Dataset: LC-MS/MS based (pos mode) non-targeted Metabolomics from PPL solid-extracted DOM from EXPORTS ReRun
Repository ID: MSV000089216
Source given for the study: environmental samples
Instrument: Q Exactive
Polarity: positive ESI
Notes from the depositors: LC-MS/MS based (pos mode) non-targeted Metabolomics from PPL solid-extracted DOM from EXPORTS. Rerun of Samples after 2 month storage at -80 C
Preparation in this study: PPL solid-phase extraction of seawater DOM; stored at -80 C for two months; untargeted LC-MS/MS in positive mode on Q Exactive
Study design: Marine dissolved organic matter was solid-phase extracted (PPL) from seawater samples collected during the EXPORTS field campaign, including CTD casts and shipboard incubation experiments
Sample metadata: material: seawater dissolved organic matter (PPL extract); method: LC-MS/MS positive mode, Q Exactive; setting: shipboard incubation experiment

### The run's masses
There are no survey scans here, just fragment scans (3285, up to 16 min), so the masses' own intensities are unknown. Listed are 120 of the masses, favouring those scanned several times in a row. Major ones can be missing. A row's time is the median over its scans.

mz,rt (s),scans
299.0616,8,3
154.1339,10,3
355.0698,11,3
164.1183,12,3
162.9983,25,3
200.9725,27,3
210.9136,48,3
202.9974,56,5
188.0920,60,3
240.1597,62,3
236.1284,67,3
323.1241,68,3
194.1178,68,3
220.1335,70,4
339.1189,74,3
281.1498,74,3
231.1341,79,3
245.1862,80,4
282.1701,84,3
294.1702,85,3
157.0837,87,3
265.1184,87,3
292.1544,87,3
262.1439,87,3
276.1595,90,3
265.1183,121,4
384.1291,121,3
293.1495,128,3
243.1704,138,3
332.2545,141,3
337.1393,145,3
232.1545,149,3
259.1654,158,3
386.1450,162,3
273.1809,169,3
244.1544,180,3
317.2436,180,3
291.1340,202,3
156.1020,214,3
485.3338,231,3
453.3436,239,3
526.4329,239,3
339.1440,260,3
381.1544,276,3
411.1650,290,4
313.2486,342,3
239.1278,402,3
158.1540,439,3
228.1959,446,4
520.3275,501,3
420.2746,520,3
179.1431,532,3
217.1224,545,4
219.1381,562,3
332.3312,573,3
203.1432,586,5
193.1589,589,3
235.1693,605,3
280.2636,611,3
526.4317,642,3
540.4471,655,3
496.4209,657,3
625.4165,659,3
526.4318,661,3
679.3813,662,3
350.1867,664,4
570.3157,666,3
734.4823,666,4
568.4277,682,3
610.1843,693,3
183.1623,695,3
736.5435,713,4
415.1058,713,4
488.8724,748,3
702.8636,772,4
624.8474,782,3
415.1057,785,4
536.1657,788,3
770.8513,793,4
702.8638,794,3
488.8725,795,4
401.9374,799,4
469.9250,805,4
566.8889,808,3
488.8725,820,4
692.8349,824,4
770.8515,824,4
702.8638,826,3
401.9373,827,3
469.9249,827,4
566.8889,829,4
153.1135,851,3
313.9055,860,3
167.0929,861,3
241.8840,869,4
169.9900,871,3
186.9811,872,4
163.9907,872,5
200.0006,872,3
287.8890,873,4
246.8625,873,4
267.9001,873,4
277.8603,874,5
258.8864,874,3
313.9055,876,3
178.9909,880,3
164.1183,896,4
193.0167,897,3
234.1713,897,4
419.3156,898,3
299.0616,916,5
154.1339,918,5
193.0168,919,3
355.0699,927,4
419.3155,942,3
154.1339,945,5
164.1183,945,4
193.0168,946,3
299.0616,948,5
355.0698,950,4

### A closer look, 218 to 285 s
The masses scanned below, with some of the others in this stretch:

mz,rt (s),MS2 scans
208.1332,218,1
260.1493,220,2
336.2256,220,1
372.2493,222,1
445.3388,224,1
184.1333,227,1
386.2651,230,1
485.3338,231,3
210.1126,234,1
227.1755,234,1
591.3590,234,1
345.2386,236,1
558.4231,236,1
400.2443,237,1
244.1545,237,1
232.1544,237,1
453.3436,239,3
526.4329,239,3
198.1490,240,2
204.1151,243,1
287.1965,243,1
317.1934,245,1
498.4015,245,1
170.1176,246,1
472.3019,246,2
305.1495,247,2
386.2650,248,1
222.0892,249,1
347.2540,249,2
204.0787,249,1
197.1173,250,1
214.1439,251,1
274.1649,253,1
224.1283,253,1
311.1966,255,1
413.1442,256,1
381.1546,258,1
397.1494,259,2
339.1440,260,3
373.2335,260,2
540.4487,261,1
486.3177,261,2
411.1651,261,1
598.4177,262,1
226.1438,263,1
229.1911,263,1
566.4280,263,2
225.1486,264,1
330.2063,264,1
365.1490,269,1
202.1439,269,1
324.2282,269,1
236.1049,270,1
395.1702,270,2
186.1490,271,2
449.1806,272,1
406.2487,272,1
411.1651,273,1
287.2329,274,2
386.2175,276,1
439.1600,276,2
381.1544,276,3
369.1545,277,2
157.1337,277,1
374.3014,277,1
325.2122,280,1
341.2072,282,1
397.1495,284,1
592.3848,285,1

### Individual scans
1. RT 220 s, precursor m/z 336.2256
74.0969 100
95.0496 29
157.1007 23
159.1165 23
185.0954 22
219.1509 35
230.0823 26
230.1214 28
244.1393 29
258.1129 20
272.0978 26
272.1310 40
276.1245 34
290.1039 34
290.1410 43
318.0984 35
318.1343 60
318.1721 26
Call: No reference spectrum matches. No formula scored well. Small ions: 95.0496 C6H7O+, 74.0969 C4H12N+.

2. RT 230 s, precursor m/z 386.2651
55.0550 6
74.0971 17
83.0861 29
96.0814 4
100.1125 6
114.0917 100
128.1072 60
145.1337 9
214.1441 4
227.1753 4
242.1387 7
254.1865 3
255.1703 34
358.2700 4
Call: Likely formula C19H35N3O5 ([M+H]+, ion C19H36N3O5+). Estimated probability 0.97.
Assigned peaks:
m/z 55.0550 C4H7+
m/z 74.0971 C4H12N+
m/z 83.0861 C6H11+
m/z 100.1125 C6H14N+
m/z 114.0917 C6H12NO+
m/z 128.1072 C7H14NO+
m/z 145.1337 C7H17N2O+
m/z 227.1753 C12H23N2O2+
m/z 242.1387 C12H20NO4+
m/z 255.1703 C13H23N2O3+

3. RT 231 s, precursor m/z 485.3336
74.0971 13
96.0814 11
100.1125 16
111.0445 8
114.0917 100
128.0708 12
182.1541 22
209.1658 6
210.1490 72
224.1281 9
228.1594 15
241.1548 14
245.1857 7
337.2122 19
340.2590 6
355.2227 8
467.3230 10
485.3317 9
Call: Likely formula C24H44N4O6 ([M+H]+, ion C24H45N4O6+). Estimated probability 0.98.
Assigned peaks:
m/z 74.0971 C4H12N+
m/z 96.0814 C6H10N+
m/z 100.1125 C6H14N+
m/z 111.0445 C6H7O2+
m/z 114.0917 C6H12NO+
m/z 128.0708 C6H10NO2+
m/z 182.1541 C11H20NO+
m/z 209.1658 C12H21N2O+
m/z 210.1490 C12H20NO2+
m/z 224.1281 C12H18NO3+
m/z 228.1594 C12H22NO3+
m/z 241.1548 C12H21N2O3+
m/z 245.1857 C12H25N2O3+
m/z 337.2122 C18H29N2O4+
m/z 355.2227 C18H31N2O5+
m/z 467.3230 C24H43N4O5+
m/z 485.3317 C24H45N4O6+ precursor

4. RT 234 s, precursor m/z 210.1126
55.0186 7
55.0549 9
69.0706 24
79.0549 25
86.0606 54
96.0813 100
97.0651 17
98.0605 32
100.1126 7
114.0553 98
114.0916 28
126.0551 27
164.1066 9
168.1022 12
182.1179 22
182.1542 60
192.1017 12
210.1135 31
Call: Composition C11H16NO3+; not identified further. May be an in-source fragment. Estimated probability 1.00.
Assigned peaks:
m/z 55.0186 C3H3O+
m/z 55.0549 C4H7+
m/z 69.0706 C5H9+
m/z 79.0549 C6H7+
m/z 86.0606 C4H8NO+
m/z 96.0813 C6H10N+
m/z 97.0651 C6H9O+
m/z 98.0605 C5H8NO+
m/z 114.0553 C5H8NO2+
m/z 114.0916 C6H12NO+
m/z 126.0551 C6H8NO2+
m/z 164.1066 C10H14NO+
m/z 168.1022 C9H14NO2+
m/z 182.1179 C10H16NO2+
m/z 192.1017 C11H14NO2+
m/z 210.1135 C11H16NO3+ precursor

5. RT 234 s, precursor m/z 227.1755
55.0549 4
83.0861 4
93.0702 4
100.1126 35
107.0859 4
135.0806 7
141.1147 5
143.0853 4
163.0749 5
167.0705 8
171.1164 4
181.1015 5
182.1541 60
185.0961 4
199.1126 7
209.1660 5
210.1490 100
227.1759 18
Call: Composition C12H23N2O2+; not identified further. Estimated probability 0.99.
Assigned peaks:
m/z 100.1126 C6H14N+
m/z 135.0806 C9H11O+
m/z 182.1541 C11H20NO+
m/z 209.1660 C12H21N2O+
m/z 210.1490 C12H20NO2+
m/z 227.1759 C12H23N2O2+ precursor

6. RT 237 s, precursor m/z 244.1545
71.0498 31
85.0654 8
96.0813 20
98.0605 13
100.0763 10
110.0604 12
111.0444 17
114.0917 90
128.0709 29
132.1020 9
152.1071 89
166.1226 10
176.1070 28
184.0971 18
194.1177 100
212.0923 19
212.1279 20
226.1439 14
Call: Composition C12H22NO4+; not identified further. Estimated probability 1.00.
Assigned peaks:
m/z 71.0498 C4H7O+
m/z 85.0654 C5H9O+
m/z 96.0813 C6H10N+
m/z 98.0605 C5H8NO+
m/z 100.0763 C5H10NO+
m/z 110.0604 C6H8NO+
m/z 111.0444 C6H7O2+
m/z 114.0917 C6H12NO+
m/z 128.0709 C6H10NO2+
m/z 132.1020 C6H14NO2+
m/z 152.1071 C9H14NO+
m/z 166.1226 C10H16NO+
m/z 176.1070 C11H14NO+
m/z 184.0971 C9H14NO3+
m/z 194.1177 C11H16NO2+
m/z 212.1279 C11H18NO3+
m/z 226.1439 C12H20NO3+

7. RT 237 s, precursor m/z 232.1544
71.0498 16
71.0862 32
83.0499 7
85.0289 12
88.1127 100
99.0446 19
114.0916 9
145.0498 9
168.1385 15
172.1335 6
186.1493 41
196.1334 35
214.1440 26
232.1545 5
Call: Composition C11H22NO4+; not identified further. Estimated probability 1.00.
Assigned peaks:
m/z 71.0498 C4H7O+
m/z 71.0862 C5H11+
m/z 83.0499 C5H7O+
m/z 85.0289 C4H5O2+
m/z 88.1127 C5H14N+
m/z 99.0446 C5H7O2+
m/z 114.0916 C6H12NO+
m/z 145.0498 C6H9O4+
m/z 168.1385 C10H18NO+
m/z 172.1335 C9H18NO2+
m/z 186.1493 C10H20NO2+
m/z 196.1334 C11H18NO2+
m/z 214.1440 C11H20NO3+
m/z 232.1545 C11H22NO4+ precursor

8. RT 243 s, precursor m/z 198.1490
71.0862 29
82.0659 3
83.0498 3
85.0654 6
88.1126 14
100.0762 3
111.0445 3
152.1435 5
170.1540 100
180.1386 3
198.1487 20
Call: Composition C11H20NO2+; not identified further. Estimated probability 1.00.
Assigned peaks:
m/z 71.0862 C5H11+
m/z 85.0654 C5H9O+
m/z 88.1126 C5H14N+
m/z 152.1435 C10H18N+
m/z 170.1540 C10H20NO+
m/z 198.1487 C11H20NO2+ precursor

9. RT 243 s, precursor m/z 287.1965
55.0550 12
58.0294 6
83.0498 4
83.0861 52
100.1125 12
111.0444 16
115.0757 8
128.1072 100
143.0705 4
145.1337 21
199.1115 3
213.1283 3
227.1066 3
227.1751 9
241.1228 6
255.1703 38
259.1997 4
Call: Likely formula C14H26N2O4 ([M+H]+, ion C14H27N2O4+). Estimated probability 0.97.
Assigned peaks:
m/z 55.0550 C4H7+
m/z 58.0294 C2H4NO+
m/z 83.0861 C6H11+
m/z 100.1125 C6H14N+
m/z 111.0444 C6H7O2+
m/z 115.0757 C6H11O2+
m/z 128.1072 C7H14NO+
m/z 145.1337 C7H17N2O+
m/z 227.1751 C12H23N2O2+
m/z 255.1703 C13H23N2O3+

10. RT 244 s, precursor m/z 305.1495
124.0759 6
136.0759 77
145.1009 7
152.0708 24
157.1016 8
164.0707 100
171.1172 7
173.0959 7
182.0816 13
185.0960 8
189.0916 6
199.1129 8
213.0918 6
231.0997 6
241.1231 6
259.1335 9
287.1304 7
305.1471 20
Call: Composition C16H21N2O4+; not identified further. Estimated probability 1.00.
Assigned peaks:
m/z 124.0759 C7H10NO+
m/z 136.0759 C8H10NO+
m/z 145.1009 C11H13+
m/z 152.0708 C8H10NO2+
m/z 157.1016 C12H13+
m/z 164.0707 C9H10NO2+
m/z 171.1172 C13H15+
m/z 173.0959 C12H13O+
m/z 182.0816 C9H12NO3+
m/z 185.0960 C13H13O+
m/z 189.0916 C12H13O2+
m/z 199.1129 C14H15O+
m/z 213.0918 C14H13O2+
m/z 305.1471 C16H21N2O4+ precursor

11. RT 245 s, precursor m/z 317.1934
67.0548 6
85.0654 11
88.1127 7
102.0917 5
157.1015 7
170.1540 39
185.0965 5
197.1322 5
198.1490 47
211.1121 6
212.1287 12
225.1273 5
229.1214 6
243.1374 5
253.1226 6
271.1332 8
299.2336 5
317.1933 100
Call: Tentative composition C14H30NaO6+. This ion alone may not settle the call.

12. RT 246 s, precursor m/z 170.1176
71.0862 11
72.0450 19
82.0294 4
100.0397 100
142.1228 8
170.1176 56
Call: Composition C9H16NO2+; not identified further. Estimated probability 1.00.
Assigned peaks:
m/z 71.0862 C5H11+
m/z 72.0450 C3H6NO+
m/z 100.0397 C4H6NO2+
m/z 142.1228 C8H16NO+
m/z 170.1176 C9H16NO2+ precursor

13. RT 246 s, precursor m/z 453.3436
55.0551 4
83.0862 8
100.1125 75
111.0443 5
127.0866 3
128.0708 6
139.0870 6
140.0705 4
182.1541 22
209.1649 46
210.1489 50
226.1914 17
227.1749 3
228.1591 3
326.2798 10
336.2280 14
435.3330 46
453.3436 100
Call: Composition C24H45N4O4+; not identified further. Estimated probability 1.00.
Assigned peaks:
m/z 55.0551 C4H7+
m/z 83.0862 C6H11+
m/z 100.1125 C6H14N+
m/z 111.0443 C6H7O2+
m/z 127.0866 C6H11N2O+
m/z 128.0708 C6H10NO2+
m/z 139.0870 C7H11N2O+
m/z 140.0705 C7H10NO2+
m/z 182.1541 C11H20NO+
m/z 209.1649 C12H21N2O+
m/z 210.1489 C12H20NO2+
m/z 226.1914 C12H24N3O+
m/z 228.1591 C12H22NO3+
m/z 435.3330 C24H43N4O3+
m/z 453.3436 C24H45N4O4+ precursor

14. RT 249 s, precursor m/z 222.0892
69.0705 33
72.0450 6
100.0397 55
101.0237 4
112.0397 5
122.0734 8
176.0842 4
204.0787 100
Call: Likely formula C9H16ClNO3 ([M+H]+, ion C9H17ClNO3+). Estimated probability 0.93. Likely class: Fatty Acyls.
Chance of each structure for C9H16ClNO3 [M+H]+:
O=C(O)CCC(=O)NCCCCCCl (in silico) 21%
other 79%
Assigned peaks:
m/z 69.0705 C5H9+
m/z 72.0450 C3H6NO+
m/z 100.0397 C4H6NO2+
m/z 101.0237 C4H5O3+
m/z 112.0397 C5H6NO2+
m/z 122.0734 C5H13ClN+
m/z 204.0787 C9H15ClNO2+

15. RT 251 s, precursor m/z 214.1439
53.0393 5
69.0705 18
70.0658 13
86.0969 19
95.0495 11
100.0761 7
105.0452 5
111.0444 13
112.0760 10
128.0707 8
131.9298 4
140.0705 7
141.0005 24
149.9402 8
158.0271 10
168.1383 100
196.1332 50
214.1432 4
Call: Composition C11H20NO3+; not identified further. Estimated probability 1.00.
Assigned peaks:
m/z 53.0393 C4H5+
m/z 69.0705 C5H9+
m/z 70.0658 C4H8N+
m/z 86.0969 C5H12N+
m/z 95.0495 C6H7O+
m/z 100.0761 C5H10NO+
m/z 111.0444 C6H7O2+
m/z 112.0760 C6H10NO+
m/z 128.0707 C6H10NO2+
m/z 140.0705 C7H10NO2+
m/z 168.1383 C10H18NO+
m/z 196.1332 C11H18NO2+
m/z 214.1432 C11H20NO3+ precursor

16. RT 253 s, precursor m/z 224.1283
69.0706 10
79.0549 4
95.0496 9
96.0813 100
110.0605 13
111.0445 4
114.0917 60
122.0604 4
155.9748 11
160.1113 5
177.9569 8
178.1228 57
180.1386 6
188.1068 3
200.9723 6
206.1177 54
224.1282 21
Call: Composition C12H18NO3+; not identified further. Estimated probability 1.00.
Assigned peaks:
m/z 69.0706 C5H9+
m/z 79.0549 C6H7+
m/z 95.0496 C6H7O+
m/z 96.0813 C6H10N+
m/z 110.0605 C6H8NO+
m/z 111.0445 C6H7O2+
m/z 114.0917 C6H12NO+
m/z 122.0604 C7H8NO+
m/z 178.1228 C11H16NO+
m/z 180.1386 C11H18NO+
m/z 206.1177 C12H16NO2+
m/z 224.1282 C12H18NO3+ precursor

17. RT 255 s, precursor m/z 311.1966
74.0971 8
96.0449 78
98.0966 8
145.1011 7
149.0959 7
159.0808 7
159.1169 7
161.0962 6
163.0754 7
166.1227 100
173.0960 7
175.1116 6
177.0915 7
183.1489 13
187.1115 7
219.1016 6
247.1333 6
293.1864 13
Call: Composition C16H27N2O4+; not identified further. Estimated probability 0.91.
Assigned peaks:
m/z 74.0971 C4H12N+
m/z 96.0449 C5H6NO+
m/z 98.0966 C6H12N+
m/z 145.1011 C11H13+
m/z 149.0959 C10H13O+
m/z 159.0808 C11H11O+
m/z 159.1169 C12H15+
m/z 161.0962 C11H13O+
m/z 163.0754 C10H11O2+
m/z 166.1227 C10H16NO+
m/z 175.1116 C12H15O+
m/z 177.0915 C11H13O2+
m/z 183.1489 C10H19N2O+
m/z 187.1115 C13H15O+
m/z 219.1016 C13H15O3+
m/z 247.1333 C15H19O3+
m/z 293.1864 C16H25N2O3+

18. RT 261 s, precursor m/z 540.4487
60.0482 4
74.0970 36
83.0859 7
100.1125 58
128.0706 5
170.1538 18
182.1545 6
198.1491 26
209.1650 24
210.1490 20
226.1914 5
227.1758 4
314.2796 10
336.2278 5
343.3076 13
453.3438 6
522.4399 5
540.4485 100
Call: Likely formula C29H57N5O4 ([M+H]+, ion C29H58N5O4+). Estimated probability 0.93.
Assigned peaks:
m/z 74.0970 C4H12N+
m/z 83.0859 C6H11+
m/z 100.1125 C6H14N+
m/z 128.0706 C6H10NO2+
m/z 170.1538 C10H20NO+
m/z 182.1545 C11H20NO+
m/z 198.1491 C11H20NO2+
m/z 209.1650 C12H21N2O+
m/z 210.1490 C12H20NO2+
m/z 226.1914 C12H24N3O+
m/z 227.1758 C12H23N2O2+
m/z 343.3076 C18H39N4O2+
m/z 453.3438 C24H45N4O4+
m/z 522.4399 C29H56N5O3+
m/z 540.4485 C29H58N5O4+ precursor

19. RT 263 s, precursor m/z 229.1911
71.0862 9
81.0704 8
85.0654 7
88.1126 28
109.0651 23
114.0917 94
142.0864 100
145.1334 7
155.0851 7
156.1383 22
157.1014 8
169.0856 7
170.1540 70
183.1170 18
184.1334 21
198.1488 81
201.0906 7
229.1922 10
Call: Likely formula C12H24N2O2 ([M+H]+, ion C12H25N2O2+). Estimated probability 0.99.
Assigned peaks:
m/z 71.0862 C5H11+
m/z 81.0704 C6H9+
m/z 85.0654 C5H9O+
m/z 88.1126 C5H14N+
m/z 109.0651 C7H9O+
m/z 114.0917 C6H12NO+
m/z 142.0864 C7H12NO2+
m/z 145.1334 C7H17N2O+
m/z 156.1383 C9H18NO+
m/z 170.1540 C10H20NO+
m/z 184.1334 C10H18NO2+
m/z 198.1488 C11H20NO2+
m/z 229.1922 C12H25N2O2+ precursor

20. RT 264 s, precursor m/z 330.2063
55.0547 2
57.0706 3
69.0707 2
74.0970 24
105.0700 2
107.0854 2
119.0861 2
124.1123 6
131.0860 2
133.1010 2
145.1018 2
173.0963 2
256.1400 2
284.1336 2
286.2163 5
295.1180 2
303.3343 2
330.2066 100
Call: Composition C20H28NO3+; not identified further. Estimated probability 0.98.
Chance of each structure for C20H27NO3 [M+H]+:
Trilostane, CC12CCC3C(CCC45OC4C(O)=C(C#N)CC35C)C1CCC2O 48%
other 52%
Assigned peaks:
m/z 55.0547 C4H7+
m/z 57.0706 C4H9+
m/z 69.0707 C5H9+
m/z 74.0970 C4H12N+
m/z 105.0700 C8H9+
m/z 107.0854 C8H11+
m/z 119.0861 C9H11+
m/z 124.1123 C8H14N+
m/z 131.0860 C10H11+
m/z 133.1010 C10H13+
m/z 145.1018 C11H13+
m/z 173.0963 C12H13O+
m/z 330.2066 C20H28NO3+ precursor

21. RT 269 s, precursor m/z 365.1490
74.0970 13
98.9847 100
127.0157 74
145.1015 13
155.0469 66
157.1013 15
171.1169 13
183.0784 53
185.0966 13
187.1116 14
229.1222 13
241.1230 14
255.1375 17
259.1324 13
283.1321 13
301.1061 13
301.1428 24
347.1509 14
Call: Composition C12H31O8P2+; not identified further. Estimated probability 1.00.
Assigned peaks:
m/z 98.9847 H4O4P+
m/z 127.0157 C2H8O4P+
m/z 145.1015 C11H13+
m/z 155.0469 C4H12O4P+
m/z 157.1013 C12H13+
m/z 183.0784 C6H16O4P+

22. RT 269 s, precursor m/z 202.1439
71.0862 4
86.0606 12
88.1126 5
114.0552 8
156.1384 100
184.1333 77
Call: Likely formula C10H19NO3 ([M+H]+, ion C10H20NO3+). Estimated probability 0.99.
Chance of each structure for C10H19NO3 [M+H]+:
5-oxo-5-(pentylamino)pentanoic acid, CCCCCNC(=O)CCCC(=O)O 7%
5-(3-methylbutylamino)-5-oxopentanoic acid, CC(C)CCNC(=O)CCCC(=O)O 4%
other 89%
Assigned peaks:
m/z 71.0862 C5H11+
m/z 86.0606 C4H8NO+
m/z 88.1126 C5H14N+
m/z 114.0552 C5H8NO2+
m/z 156.1384 C9H18NO+
m/z 184.1333 C10H18NO2+

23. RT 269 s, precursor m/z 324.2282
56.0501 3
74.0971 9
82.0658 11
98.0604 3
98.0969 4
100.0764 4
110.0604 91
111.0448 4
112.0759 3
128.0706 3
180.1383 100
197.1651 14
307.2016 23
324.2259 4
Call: Composition C17H30N3O3+; not identified further. Estimated probability 0.97.
Assigned peaks:
m/z 74.0971 C4H12N+
m/z 82.0658 C5H8N+
m/z 100.0764 C5H10NO+
m/z 110.0604 C6H8NO+
m/z 180.1383 C11H18NO+
m/z 197.1651 C11H21N2O+
m/z 307.2016 C17H27N2O3+
m/z 324.2259 C17H30N3O3+ precursor

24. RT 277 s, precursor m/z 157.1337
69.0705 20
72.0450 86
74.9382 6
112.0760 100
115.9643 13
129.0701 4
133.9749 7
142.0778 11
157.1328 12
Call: Likely formula C8H16N2O ([M+H]+, ion C8H17N2O+). Estimated probability 0.96.
Chance of each structure for C8H16N2O [M+H]+:
N,N-dimethylpiperidine-1-carboxamide, CN(C)C(=O)N1CCCCC1 43%
other 57%
Assigned peaks:
m/z 69.0705 C5H9+
m/z 72.0450 C3H6NO+
m/z 112.0760 C6H10NO+
m/z 157.1328 C8H17N2O+ precursor

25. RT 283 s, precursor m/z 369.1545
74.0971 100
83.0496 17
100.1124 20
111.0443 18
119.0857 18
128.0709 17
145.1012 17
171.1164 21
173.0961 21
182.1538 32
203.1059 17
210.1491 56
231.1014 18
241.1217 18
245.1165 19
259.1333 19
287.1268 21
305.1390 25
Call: Likely formula C18H24O8 ([M+H]+, ion C18H25O8+). This scan alone may not settle the call. Estimated probability 0.73.
Assigned peaks:
m/z 83.0496 C5H7O+
m/z 111.0443 C6H7O2+
m/z 119.0857 C9H11+
m/z 145.1012 C11H13+
m/z 171.1164 C13H15+
m/z 173.0961 C12H13O+
m/z 231.1014 C14H15O3+
m/z 259.1333 C16H19O3+
m/z 305.1390 C17H21O5+

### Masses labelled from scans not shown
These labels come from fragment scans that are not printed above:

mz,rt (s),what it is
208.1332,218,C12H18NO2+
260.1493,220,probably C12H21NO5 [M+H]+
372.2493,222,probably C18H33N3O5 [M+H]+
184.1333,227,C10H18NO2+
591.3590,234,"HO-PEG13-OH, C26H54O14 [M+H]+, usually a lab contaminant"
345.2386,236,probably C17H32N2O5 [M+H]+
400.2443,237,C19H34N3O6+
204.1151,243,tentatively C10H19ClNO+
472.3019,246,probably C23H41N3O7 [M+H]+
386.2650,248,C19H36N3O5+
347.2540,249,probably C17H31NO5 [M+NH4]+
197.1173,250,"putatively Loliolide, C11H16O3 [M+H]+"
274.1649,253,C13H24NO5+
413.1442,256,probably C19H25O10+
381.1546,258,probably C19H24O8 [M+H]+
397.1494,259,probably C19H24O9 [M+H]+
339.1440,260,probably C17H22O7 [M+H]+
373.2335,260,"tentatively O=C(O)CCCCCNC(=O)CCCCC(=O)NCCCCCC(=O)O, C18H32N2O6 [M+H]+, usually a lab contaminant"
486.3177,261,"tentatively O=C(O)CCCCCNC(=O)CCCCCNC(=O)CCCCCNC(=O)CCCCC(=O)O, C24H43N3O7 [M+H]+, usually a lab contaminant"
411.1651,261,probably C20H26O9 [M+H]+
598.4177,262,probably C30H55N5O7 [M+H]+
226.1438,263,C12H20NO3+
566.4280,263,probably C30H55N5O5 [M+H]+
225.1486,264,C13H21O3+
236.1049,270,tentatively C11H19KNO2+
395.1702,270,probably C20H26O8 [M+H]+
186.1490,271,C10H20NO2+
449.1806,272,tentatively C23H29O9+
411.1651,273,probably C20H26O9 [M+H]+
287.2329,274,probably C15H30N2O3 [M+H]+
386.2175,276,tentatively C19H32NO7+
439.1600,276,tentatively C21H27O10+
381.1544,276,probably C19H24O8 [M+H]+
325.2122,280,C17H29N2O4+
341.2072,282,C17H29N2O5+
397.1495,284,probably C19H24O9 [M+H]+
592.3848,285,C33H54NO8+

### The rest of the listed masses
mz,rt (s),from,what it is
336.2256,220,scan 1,unlabelled
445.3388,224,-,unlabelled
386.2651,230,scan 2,probably C19H35N3O5 [M+H]+
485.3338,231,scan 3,probably C24H44N4O6 [M+H]+
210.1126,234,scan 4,C11H16NO3+
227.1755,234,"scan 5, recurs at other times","C12H23N2O2+ (perhaps background, or a peak's tail)"
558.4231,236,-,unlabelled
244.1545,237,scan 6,C12H22NO4+
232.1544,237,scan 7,C11H22NO4+
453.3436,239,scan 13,C24H45N4O4+
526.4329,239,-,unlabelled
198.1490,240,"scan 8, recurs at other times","C11H20NO2+ (perhaps background, or a peak's tail)"
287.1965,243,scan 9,probably C14H26N2O4 [M+H]+
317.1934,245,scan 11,tentatively C14H30NaO6+
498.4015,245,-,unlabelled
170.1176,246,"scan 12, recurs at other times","C9H16NO2+ (perhaps background, or a peak's tail)"
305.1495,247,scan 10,C16H21N2O4+
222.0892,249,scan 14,probably C9H16ClNO3 [M+H]+
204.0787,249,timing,probably [M+H-H2O]+ of the molecule that gives 222.0892 (C9H16ClNO3)
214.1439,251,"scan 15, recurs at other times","C11H20NO3+ (perhaps background, or a peak's tail)"
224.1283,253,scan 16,C12H18NO3+
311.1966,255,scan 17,C16H27N2O4+
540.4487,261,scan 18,probably C29H57N5O4 [M+H]+
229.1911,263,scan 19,probably C12H24N2O2 [M+H]+
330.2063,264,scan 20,C20H28NO3+
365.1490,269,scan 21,C12H31O8P2+
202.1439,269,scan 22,probably C10H19NO3 [M+H]+
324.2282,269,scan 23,C17H30N3O3+
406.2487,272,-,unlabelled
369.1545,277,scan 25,probably C18H24O8 [M+H]+
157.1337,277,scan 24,probably C8H16N2O [M+H]+
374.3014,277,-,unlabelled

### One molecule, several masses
- At 249 s, 2 masses probably come from one molecule, C9H16ClNO3: 222.0892 [M+H]+ and 204.0787 [M+H-H2O]+.